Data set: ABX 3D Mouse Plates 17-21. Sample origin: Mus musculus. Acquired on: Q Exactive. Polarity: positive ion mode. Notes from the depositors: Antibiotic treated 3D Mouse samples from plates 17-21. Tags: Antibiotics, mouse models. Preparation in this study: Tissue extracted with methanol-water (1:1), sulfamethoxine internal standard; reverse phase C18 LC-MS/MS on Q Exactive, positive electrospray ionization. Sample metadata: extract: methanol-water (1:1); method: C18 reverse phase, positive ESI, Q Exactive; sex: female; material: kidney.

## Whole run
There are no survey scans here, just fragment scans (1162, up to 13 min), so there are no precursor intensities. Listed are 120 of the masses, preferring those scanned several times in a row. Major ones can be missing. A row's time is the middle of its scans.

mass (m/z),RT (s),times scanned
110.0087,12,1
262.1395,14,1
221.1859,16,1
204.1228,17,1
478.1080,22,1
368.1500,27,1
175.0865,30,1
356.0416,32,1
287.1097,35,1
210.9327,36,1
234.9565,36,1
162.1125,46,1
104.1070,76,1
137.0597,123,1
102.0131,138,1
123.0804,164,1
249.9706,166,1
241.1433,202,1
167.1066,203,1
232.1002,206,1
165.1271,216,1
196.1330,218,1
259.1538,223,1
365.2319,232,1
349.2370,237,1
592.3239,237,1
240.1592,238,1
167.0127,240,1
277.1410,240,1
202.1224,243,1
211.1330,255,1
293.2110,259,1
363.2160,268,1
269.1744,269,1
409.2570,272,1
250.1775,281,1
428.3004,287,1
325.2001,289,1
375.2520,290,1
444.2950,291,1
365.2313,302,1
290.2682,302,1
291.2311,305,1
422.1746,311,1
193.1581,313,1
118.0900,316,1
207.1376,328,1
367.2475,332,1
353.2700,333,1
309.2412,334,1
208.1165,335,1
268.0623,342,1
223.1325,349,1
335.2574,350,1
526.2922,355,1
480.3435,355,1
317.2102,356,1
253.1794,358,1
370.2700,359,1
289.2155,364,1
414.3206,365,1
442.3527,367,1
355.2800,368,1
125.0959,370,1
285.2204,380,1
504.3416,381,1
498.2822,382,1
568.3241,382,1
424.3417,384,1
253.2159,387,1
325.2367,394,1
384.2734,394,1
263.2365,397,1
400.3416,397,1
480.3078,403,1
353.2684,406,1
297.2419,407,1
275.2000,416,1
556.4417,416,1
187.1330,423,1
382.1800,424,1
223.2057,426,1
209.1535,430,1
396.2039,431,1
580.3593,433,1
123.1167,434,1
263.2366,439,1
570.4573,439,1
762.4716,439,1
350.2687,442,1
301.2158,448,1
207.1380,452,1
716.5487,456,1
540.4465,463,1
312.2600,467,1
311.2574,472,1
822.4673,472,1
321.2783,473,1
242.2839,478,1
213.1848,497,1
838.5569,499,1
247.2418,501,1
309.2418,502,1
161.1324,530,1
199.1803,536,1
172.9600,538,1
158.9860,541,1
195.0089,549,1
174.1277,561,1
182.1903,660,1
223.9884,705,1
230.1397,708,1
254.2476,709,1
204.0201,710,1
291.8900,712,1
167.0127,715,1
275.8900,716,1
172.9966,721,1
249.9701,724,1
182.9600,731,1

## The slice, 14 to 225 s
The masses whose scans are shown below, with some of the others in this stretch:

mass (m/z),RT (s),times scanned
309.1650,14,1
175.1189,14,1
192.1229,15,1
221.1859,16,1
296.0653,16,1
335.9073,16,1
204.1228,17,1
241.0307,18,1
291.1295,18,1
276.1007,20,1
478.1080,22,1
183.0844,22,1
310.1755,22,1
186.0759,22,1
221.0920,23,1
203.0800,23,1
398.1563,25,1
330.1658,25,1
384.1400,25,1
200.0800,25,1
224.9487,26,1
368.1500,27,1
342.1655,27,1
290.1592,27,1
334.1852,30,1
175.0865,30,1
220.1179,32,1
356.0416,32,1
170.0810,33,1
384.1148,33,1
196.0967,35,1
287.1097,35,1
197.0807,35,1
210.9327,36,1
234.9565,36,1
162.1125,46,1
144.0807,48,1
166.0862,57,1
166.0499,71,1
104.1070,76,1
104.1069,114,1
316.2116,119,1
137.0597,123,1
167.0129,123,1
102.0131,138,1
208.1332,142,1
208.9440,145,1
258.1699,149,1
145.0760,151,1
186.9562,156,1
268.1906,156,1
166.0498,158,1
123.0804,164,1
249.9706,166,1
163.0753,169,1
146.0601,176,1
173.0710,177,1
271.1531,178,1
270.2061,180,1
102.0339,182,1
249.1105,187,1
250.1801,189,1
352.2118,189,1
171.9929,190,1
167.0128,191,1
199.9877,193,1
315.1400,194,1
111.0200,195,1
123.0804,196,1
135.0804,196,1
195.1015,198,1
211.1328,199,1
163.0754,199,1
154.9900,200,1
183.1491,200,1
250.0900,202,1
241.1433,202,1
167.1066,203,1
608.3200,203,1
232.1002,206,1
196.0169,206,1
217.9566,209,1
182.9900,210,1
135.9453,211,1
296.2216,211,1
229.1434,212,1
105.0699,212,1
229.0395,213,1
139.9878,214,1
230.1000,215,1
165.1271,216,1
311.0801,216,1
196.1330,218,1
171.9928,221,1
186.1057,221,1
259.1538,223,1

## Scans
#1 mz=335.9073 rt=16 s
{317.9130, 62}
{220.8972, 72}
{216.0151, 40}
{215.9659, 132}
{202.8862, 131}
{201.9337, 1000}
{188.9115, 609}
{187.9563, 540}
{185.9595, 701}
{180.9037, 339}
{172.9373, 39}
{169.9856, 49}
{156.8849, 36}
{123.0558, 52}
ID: Reads as inorganic or metal-containing ion.

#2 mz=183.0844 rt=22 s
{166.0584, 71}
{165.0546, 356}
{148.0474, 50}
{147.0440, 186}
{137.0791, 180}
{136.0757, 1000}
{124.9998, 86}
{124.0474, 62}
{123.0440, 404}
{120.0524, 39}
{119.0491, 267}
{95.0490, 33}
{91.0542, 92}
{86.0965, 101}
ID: Likely Tyrosine, NC(Cc1ccc(O)cc1)C(=O)O (C9H11NO3, [M+H]+). Class: Carboxylic acids and derivatives. What was isolated is the M+1 isotope of that ion.

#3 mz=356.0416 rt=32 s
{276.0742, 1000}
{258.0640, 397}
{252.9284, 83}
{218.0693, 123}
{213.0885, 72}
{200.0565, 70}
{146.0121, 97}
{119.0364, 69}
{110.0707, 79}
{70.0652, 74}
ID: Losses from the precursor: H3PO4 to 258.0640. Small ions: 110.0707 C5H8N3+, 70.0652 C4H8N+.

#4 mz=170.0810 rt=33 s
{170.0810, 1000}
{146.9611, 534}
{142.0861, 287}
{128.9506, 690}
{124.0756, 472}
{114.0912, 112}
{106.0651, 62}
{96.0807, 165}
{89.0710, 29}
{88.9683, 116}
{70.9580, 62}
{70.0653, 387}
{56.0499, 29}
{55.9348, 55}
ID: Best ion formula, uncertain: C8H12NO3+.
Peak assignments:
- m/z 56.0499 C3H6N+ (loss of C5H6O3)
- m/z 70.0653 C4H8N+ (loss of C4H4O3)
- m/z 96.0807 C6H10N+ (loss of C2H2O3)
- m/z 106.0651 C7H8N+ (loss of CH2O2 + H2O)
- m/z 114.0912 C6H12NO+ (loss of C2O2)
- m/z 124.0756 C7H10NO+ (loss of CH2O2)
- m/z 142.0861 C7H12NO2+ (loss of CO)
- m/z 170.0810 precursor

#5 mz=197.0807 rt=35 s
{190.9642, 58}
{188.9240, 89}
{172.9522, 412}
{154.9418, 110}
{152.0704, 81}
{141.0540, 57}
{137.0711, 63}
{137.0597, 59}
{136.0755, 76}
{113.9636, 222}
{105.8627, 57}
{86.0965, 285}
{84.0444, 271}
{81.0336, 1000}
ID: Small ions: 152.0704 C8H10NO2+, 137.0711 C7H9N2O+, 136.0755 C8H10NO+, 81.0336 C5H5O+.

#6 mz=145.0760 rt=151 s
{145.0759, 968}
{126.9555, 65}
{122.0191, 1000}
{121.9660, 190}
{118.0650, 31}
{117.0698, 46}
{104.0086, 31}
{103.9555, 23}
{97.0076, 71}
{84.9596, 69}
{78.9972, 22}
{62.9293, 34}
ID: Best ion formula, uncertain: C9H9N2+. This spectrum alone may not be enough to confirm it. Some main peaks are unassigned, so the spectrum may be mixed.

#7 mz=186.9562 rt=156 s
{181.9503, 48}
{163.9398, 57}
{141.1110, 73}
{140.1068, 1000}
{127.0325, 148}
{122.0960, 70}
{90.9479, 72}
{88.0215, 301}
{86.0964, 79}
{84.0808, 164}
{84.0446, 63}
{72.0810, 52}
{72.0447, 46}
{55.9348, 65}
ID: No confident match or formula.

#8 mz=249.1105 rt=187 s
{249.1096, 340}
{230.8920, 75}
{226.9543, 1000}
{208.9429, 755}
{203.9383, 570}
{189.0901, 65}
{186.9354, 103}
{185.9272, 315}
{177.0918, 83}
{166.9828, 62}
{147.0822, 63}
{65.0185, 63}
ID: Reads as inorganic or metal-containing ion.

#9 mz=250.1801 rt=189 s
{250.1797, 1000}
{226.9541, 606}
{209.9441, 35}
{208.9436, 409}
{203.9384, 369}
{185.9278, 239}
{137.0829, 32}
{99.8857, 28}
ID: Reads as inorganic or metal-containing ion.

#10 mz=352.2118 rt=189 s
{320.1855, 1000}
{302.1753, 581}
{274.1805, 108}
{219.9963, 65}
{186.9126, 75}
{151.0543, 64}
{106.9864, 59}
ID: C19H30NO5+; most likely C19H29NO5 as [M+H]+. No structure assigned.
Peak assignments:
- m/z 151.0543 C12H7+
- m/z 274.1805 C17H24NO2+ (loss of C2H6O3)
- m/z 302.1753 C18H24NO3+
- m/z 320.1855 C18H26NO4+ (loss of CH4O)

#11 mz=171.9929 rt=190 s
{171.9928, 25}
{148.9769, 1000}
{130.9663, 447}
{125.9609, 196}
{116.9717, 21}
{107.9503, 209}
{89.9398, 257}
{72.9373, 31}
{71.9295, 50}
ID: Reads as inorganic or metal-containing ion.

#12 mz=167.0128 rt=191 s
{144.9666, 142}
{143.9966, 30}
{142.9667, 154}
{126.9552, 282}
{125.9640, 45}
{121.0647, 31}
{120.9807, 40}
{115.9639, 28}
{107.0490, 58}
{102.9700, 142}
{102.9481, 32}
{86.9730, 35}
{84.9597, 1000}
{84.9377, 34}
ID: Reads as inorganic or metal-containing ion.

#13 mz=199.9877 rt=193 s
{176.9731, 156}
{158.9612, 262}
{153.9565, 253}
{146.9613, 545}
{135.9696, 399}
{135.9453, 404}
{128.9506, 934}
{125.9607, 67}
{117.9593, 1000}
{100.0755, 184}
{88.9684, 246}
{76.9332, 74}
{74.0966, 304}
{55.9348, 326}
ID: Reads as inorganic or metal-containing ion.

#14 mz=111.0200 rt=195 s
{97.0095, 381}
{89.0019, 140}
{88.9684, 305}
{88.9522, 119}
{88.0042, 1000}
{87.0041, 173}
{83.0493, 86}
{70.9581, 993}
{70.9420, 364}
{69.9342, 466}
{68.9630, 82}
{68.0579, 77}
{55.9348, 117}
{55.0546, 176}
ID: Reads as inorganic or metal-containing ion. A better scan would help confirm this.

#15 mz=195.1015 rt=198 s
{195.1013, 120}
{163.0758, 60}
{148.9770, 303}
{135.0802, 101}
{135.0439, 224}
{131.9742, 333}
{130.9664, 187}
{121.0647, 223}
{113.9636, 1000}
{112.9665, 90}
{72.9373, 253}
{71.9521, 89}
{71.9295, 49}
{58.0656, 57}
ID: C11H15O3+; most likely C11H14O3 as [M+H]+. No structure assigned. Some main peaks are unassigned, so the spectrum may be mixed.

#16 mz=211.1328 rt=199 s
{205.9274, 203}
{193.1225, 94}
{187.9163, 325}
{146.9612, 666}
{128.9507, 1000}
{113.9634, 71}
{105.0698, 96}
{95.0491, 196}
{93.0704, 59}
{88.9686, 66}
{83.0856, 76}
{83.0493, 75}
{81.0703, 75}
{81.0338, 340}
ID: Best ion formula, uncertain: C12H19O3+. Some main peaks are unassigned, so the spectrum may be mixed.

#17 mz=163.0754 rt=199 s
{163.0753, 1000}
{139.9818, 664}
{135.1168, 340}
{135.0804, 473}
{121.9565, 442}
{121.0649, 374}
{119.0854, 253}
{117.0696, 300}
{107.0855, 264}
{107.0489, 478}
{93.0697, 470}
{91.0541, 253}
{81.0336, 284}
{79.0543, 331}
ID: Composition C10H11O2+; not identified further.
Peak assignments:
- m/z 79.0543 C6H7+ (loss of C4H4O2)
- m/z 81.0336 C5H5O+ (loss of C5H6O)
- m/z 91.0541 C7H7+ (loss of C3H4O2)
- m/z 93.0697 C7H9+ (loss of C3H2O2)
- m/z 107.0489 C7H7O+ (loss of C3H4O)
- m/z 107.0855 C8H11+ (loss of C2O2)
- m/z 117.0696 C9H9+ (loss of CH2O2)
- m/z 119.0854 C9H11+ (loss of CO2)
- m/z 121.0649 C8H9O+ (loss of C2H2O)
- m/z 135.0804 C9H11O+ (loss of CO)
- m/z 163.0753 precursor

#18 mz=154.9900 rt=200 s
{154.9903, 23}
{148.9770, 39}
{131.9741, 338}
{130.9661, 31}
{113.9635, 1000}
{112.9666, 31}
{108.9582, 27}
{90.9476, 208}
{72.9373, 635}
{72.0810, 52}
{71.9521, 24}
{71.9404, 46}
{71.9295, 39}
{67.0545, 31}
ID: Reads as inorganic or metal-containing ion.

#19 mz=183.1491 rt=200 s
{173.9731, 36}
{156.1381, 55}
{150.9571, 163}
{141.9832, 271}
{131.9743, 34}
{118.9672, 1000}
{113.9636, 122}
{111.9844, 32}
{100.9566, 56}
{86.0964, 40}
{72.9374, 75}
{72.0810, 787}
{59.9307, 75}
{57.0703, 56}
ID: Best ion formula, uncertain: C10H19N2O+. Some main peaks are unassigned, so the spectrum may be mixed.

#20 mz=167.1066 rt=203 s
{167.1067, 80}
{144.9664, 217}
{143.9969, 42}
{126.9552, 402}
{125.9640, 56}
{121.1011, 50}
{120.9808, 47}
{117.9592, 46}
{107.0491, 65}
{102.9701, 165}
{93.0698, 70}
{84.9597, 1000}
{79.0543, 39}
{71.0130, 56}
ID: Best ion formula, uncertain: C10H15O2+. This ion alone may not settle the call. Some main peaks are unassigned, so the spectrum may be mixed.

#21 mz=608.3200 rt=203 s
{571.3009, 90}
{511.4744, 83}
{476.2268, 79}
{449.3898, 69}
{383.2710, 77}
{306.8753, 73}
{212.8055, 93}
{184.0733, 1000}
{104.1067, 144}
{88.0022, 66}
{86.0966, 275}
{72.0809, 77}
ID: Small ions: 104.1067 C5H14NO+, 86.0966 C5H12N+, 72.0809 C4H10N+. Tentative formulas, best first: C28H51NO11P+, score 0.26.

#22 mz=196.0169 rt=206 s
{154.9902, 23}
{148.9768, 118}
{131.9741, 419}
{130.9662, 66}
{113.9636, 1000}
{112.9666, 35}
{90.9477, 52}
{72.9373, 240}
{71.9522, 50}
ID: Reads as inorganic or metal-containing ion.

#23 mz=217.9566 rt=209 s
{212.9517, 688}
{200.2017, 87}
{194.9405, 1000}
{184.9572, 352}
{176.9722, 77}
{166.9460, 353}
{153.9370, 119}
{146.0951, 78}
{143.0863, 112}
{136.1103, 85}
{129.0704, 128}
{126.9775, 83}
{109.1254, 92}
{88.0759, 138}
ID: Reads as inorganic or metal-containing ion.

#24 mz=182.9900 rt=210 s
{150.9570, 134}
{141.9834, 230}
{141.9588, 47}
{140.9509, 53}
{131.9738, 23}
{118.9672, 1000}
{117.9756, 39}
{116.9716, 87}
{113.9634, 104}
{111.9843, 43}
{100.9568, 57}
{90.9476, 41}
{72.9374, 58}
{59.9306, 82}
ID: Reads as inorganic or metal-containing ion.

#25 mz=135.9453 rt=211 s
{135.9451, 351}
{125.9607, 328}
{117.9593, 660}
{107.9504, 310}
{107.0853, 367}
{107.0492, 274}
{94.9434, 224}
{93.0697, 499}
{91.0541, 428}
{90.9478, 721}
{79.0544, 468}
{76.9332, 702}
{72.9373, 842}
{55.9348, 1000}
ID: Reads as inorganic or metal-containing ion.

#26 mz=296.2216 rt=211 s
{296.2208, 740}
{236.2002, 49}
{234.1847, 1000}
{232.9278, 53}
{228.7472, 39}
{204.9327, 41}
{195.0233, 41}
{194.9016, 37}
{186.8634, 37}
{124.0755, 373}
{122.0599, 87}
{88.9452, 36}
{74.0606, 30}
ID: Best ion formula, uncertain: C17H30NO3+.
Peak assignments:
- m/z 122.0599 C7H8NO+ (loss of C10H22O2)
- m/z 124.0755 C7H10NO+ (loss of C10H20O2)
- m/z 234.1847 C15H24NO+ (loss of C2H6O2)
- m/z 236.2002 C15H26NO+ (loss of C2H4O2)
- m/z 296.2208 precursor

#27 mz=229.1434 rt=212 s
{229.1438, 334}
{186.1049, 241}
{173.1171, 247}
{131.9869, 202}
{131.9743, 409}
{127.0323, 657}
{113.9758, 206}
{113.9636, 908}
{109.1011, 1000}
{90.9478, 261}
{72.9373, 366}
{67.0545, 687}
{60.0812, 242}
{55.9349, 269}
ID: Composition C12H21O4+; not identified further. A better scan would help confirm this. Some main peaks are unassigned, so the spectrum may be mixed.

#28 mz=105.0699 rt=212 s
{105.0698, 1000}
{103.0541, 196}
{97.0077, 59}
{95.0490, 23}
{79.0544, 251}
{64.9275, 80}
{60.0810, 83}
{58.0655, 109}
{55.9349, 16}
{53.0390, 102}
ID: Composition C8H9+; not identified further.

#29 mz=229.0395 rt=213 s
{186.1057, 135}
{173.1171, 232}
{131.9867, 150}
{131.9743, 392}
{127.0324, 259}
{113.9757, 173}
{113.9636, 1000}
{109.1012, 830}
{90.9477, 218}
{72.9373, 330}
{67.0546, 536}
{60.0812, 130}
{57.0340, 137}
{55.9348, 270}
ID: Reads as inorganic or metal-containing ion.

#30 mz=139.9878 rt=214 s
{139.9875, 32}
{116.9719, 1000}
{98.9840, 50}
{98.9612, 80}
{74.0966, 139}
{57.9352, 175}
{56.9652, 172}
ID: Reads as inorganic or metal-containing ion.

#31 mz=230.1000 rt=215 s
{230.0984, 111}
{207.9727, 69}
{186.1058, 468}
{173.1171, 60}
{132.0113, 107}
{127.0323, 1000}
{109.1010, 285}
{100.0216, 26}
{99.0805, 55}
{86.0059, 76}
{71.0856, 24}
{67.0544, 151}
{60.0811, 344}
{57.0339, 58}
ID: Small ions: 99.0805 C6H11O+, 67.0544 C5H7+, 60.0811 C3H10N+, 57.0339 C3H5O+.

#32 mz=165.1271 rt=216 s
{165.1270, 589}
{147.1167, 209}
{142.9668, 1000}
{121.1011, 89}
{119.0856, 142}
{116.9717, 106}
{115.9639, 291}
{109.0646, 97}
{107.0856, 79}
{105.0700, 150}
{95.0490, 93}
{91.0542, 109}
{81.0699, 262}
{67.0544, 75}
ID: Composition C11H17O+; not identified further.

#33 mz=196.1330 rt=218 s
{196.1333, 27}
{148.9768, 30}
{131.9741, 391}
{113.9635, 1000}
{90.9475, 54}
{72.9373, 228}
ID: Best ion formula, uncertain: C11H18NO2+. Some main peaks are unassigned, so the spectrum may be mixed.

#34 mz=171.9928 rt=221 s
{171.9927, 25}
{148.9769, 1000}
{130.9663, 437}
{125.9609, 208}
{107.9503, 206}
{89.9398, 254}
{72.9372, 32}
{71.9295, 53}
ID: Reads as inorganic or metal-containing ion.

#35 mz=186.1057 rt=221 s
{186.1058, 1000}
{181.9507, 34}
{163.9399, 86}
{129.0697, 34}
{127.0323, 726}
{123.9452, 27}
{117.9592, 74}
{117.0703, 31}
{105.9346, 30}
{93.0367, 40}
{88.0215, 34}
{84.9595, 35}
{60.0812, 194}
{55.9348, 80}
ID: Best ion formula, uncertain: C8H16N3S+.
Peak assignments:
- m/z 60.0812 C3H10N+ (loss of C5H6N2S)
- m/z 88.0215 C3H6NS+ (loss of C5H10N2)
- m/z 127.0323 C5H7N2S+ (loss of C3H9N)
- m/z 186.1058 precursor

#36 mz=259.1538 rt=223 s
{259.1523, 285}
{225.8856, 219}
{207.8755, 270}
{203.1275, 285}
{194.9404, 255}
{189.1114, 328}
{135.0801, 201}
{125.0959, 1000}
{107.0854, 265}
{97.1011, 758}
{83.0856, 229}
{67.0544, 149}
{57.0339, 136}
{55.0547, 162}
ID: C13H23O5+; most likely C13H22O5 as [M+H]+. No structure assigned.
Peak assignments:
- m/z 55.0547 C4H7+
- m/z 57.0339 C3H5O+
- m/z 67.0544 C5H7+ (loss of C8H16O5)
- m/z 83.0856 C6H11+ (loss of C7H12O5)
- m/z 97.1011 C7H13+ (loss of C6H10O5)
- m/z 107.0854 C8H11+ (loss of C5H12O5)
- m/z 125.0959 C8H13O+ (loss of C5H10O4)
- m/z 135.0801 C9H11O+
- m/z 189.1114 C9H17O4+ (loss of C4H6O)
- m/z 203.1275 C10H19O4+ (loss of C3H4O)
- m/z 259.1523 precursor
Candidates for C13H22O5 [M+H]+, with the chance of each:
- COC(=O)CCCCCCCC(=O)OCC1CO1 (in silico) (0.05)
- 9-[(3-methyloxiran-2-yl)methoxy]-9-oxononanoic acid, CC1OC1COC(=O)CCCCCCCC(=O)O (0.04)
- 10-(oxiran-2-ylmethoxy)-10-oxodecanoic acid, O=C(O)CCCCCCCCC(=O)OCC1CO1 (0.03)
- something else (0.88)

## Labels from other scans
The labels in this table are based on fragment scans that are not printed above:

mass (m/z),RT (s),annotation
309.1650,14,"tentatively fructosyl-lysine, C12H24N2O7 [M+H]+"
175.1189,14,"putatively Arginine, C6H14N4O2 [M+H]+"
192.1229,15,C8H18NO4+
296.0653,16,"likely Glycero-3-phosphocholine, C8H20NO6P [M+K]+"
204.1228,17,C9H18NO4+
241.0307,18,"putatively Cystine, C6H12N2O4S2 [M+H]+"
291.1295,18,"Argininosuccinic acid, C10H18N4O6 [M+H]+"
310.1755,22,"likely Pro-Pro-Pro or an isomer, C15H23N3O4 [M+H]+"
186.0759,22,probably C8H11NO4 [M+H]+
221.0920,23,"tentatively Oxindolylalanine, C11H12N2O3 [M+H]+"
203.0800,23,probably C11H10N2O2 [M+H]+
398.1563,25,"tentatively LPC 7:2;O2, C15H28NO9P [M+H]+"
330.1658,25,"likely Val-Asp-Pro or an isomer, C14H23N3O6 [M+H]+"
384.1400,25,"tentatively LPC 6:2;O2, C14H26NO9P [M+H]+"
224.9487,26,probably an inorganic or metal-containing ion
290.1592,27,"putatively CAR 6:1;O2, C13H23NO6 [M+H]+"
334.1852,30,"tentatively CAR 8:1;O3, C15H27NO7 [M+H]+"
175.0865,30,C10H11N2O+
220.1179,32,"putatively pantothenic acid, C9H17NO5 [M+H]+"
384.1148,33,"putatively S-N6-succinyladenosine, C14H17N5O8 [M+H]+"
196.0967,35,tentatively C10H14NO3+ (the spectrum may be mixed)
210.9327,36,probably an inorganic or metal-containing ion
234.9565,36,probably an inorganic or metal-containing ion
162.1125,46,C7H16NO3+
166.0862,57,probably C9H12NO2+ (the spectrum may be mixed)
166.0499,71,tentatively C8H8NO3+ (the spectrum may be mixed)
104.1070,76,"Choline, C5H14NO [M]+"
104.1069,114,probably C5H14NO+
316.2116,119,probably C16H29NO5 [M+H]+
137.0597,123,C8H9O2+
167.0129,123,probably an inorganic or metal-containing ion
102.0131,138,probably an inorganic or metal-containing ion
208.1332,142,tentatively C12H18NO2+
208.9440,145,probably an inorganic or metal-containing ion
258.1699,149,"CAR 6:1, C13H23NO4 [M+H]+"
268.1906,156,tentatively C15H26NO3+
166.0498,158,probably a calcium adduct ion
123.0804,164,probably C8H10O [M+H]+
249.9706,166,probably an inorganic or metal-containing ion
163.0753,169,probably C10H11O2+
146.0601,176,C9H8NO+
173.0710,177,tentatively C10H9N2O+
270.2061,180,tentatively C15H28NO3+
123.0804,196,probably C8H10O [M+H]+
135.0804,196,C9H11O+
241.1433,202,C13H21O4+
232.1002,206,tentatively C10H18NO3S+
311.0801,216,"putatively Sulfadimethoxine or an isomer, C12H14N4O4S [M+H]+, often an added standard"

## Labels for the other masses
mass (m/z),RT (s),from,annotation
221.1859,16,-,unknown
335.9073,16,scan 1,probably an inorganic or metal-containing ion
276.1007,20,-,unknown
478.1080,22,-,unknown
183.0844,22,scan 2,perhaps an isotope peak of C9H12NO3+
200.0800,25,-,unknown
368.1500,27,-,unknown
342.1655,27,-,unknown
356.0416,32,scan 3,unknown
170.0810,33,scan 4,tentatively C8H12NO3+
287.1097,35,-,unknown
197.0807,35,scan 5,unknown
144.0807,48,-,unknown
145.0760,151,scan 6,tentatively C9H9N2+ (the spectrum may be mixed)
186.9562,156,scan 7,unknown
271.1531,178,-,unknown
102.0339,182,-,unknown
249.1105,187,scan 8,probably an inorganic or metal-containing ion
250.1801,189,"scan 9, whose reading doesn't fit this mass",unknown
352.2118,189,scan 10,probably C19H29NO5 [M+H]+
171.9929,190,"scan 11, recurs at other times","probably an inorganic or metal-containing ion (perhaps background, or a peak's tail)"
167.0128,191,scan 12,probably an inorganic or metal-containing ion
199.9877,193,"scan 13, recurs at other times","probably an inorganic or metal-containing ion (perhaps background, or a peak's tail)"
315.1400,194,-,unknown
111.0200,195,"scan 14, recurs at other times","probably an inorganic or metal-containing ion (perhaps background, or a peak's tail)"
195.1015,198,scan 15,probably C11H14O3 [M+H]+ (the spectrum may be mixed)
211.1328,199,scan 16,tentatively C12H19O3+ (the spectrum may be mixed)
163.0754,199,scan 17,C10H11O2+
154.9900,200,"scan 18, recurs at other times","probably an inorganic or metal-containing ion (perhaps background, or a peak's tail)"
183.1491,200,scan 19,tentatively C10H19N2O+ (the spectrum may be mixed)
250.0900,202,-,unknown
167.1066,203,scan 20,tentatively C10H15O2+ (the spectrum may be mixed)
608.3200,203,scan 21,unknown
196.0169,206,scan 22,probably an inorganic or metal-containing ion
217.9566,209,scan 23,probably an inorganic or metal-containing ion
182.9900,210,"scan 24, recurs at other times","probably an inorganic or metal-containing ion (perhaps background, or a peak's tail)"
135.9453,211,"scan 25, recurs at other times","probably an inorganic or metal-containing ion (perhaps background, or a peak's tail)"
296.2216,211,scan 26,tentatively C17H30NO3+
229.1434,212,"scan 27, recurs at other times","probably C12H21O4+ (the spectrum may be mixed) (perhaps background, or a peak's tail)"
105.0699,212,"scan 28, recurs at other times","probably C8H9+ (perhaps background, or a peak's tail)"
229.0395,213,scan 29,probably an inorganic or metal-containing ion
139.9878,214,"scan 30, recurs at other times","probably an inorganic or metal-containing ion (perhaps background, or a peak's tail)"
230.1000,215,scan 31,unknown
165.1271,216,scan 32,probably C11H17O+
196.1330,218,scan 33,tentatively C11H18NO2+ (the spectrum may be mixed)
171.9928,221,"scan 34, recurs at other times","probably an inorganic or metal-containing ion (perhaps background, or a peak's tail)"
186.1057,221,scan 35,tentatively C8H16N3S+
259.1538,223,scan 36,probably C13H22O5 [M+H]+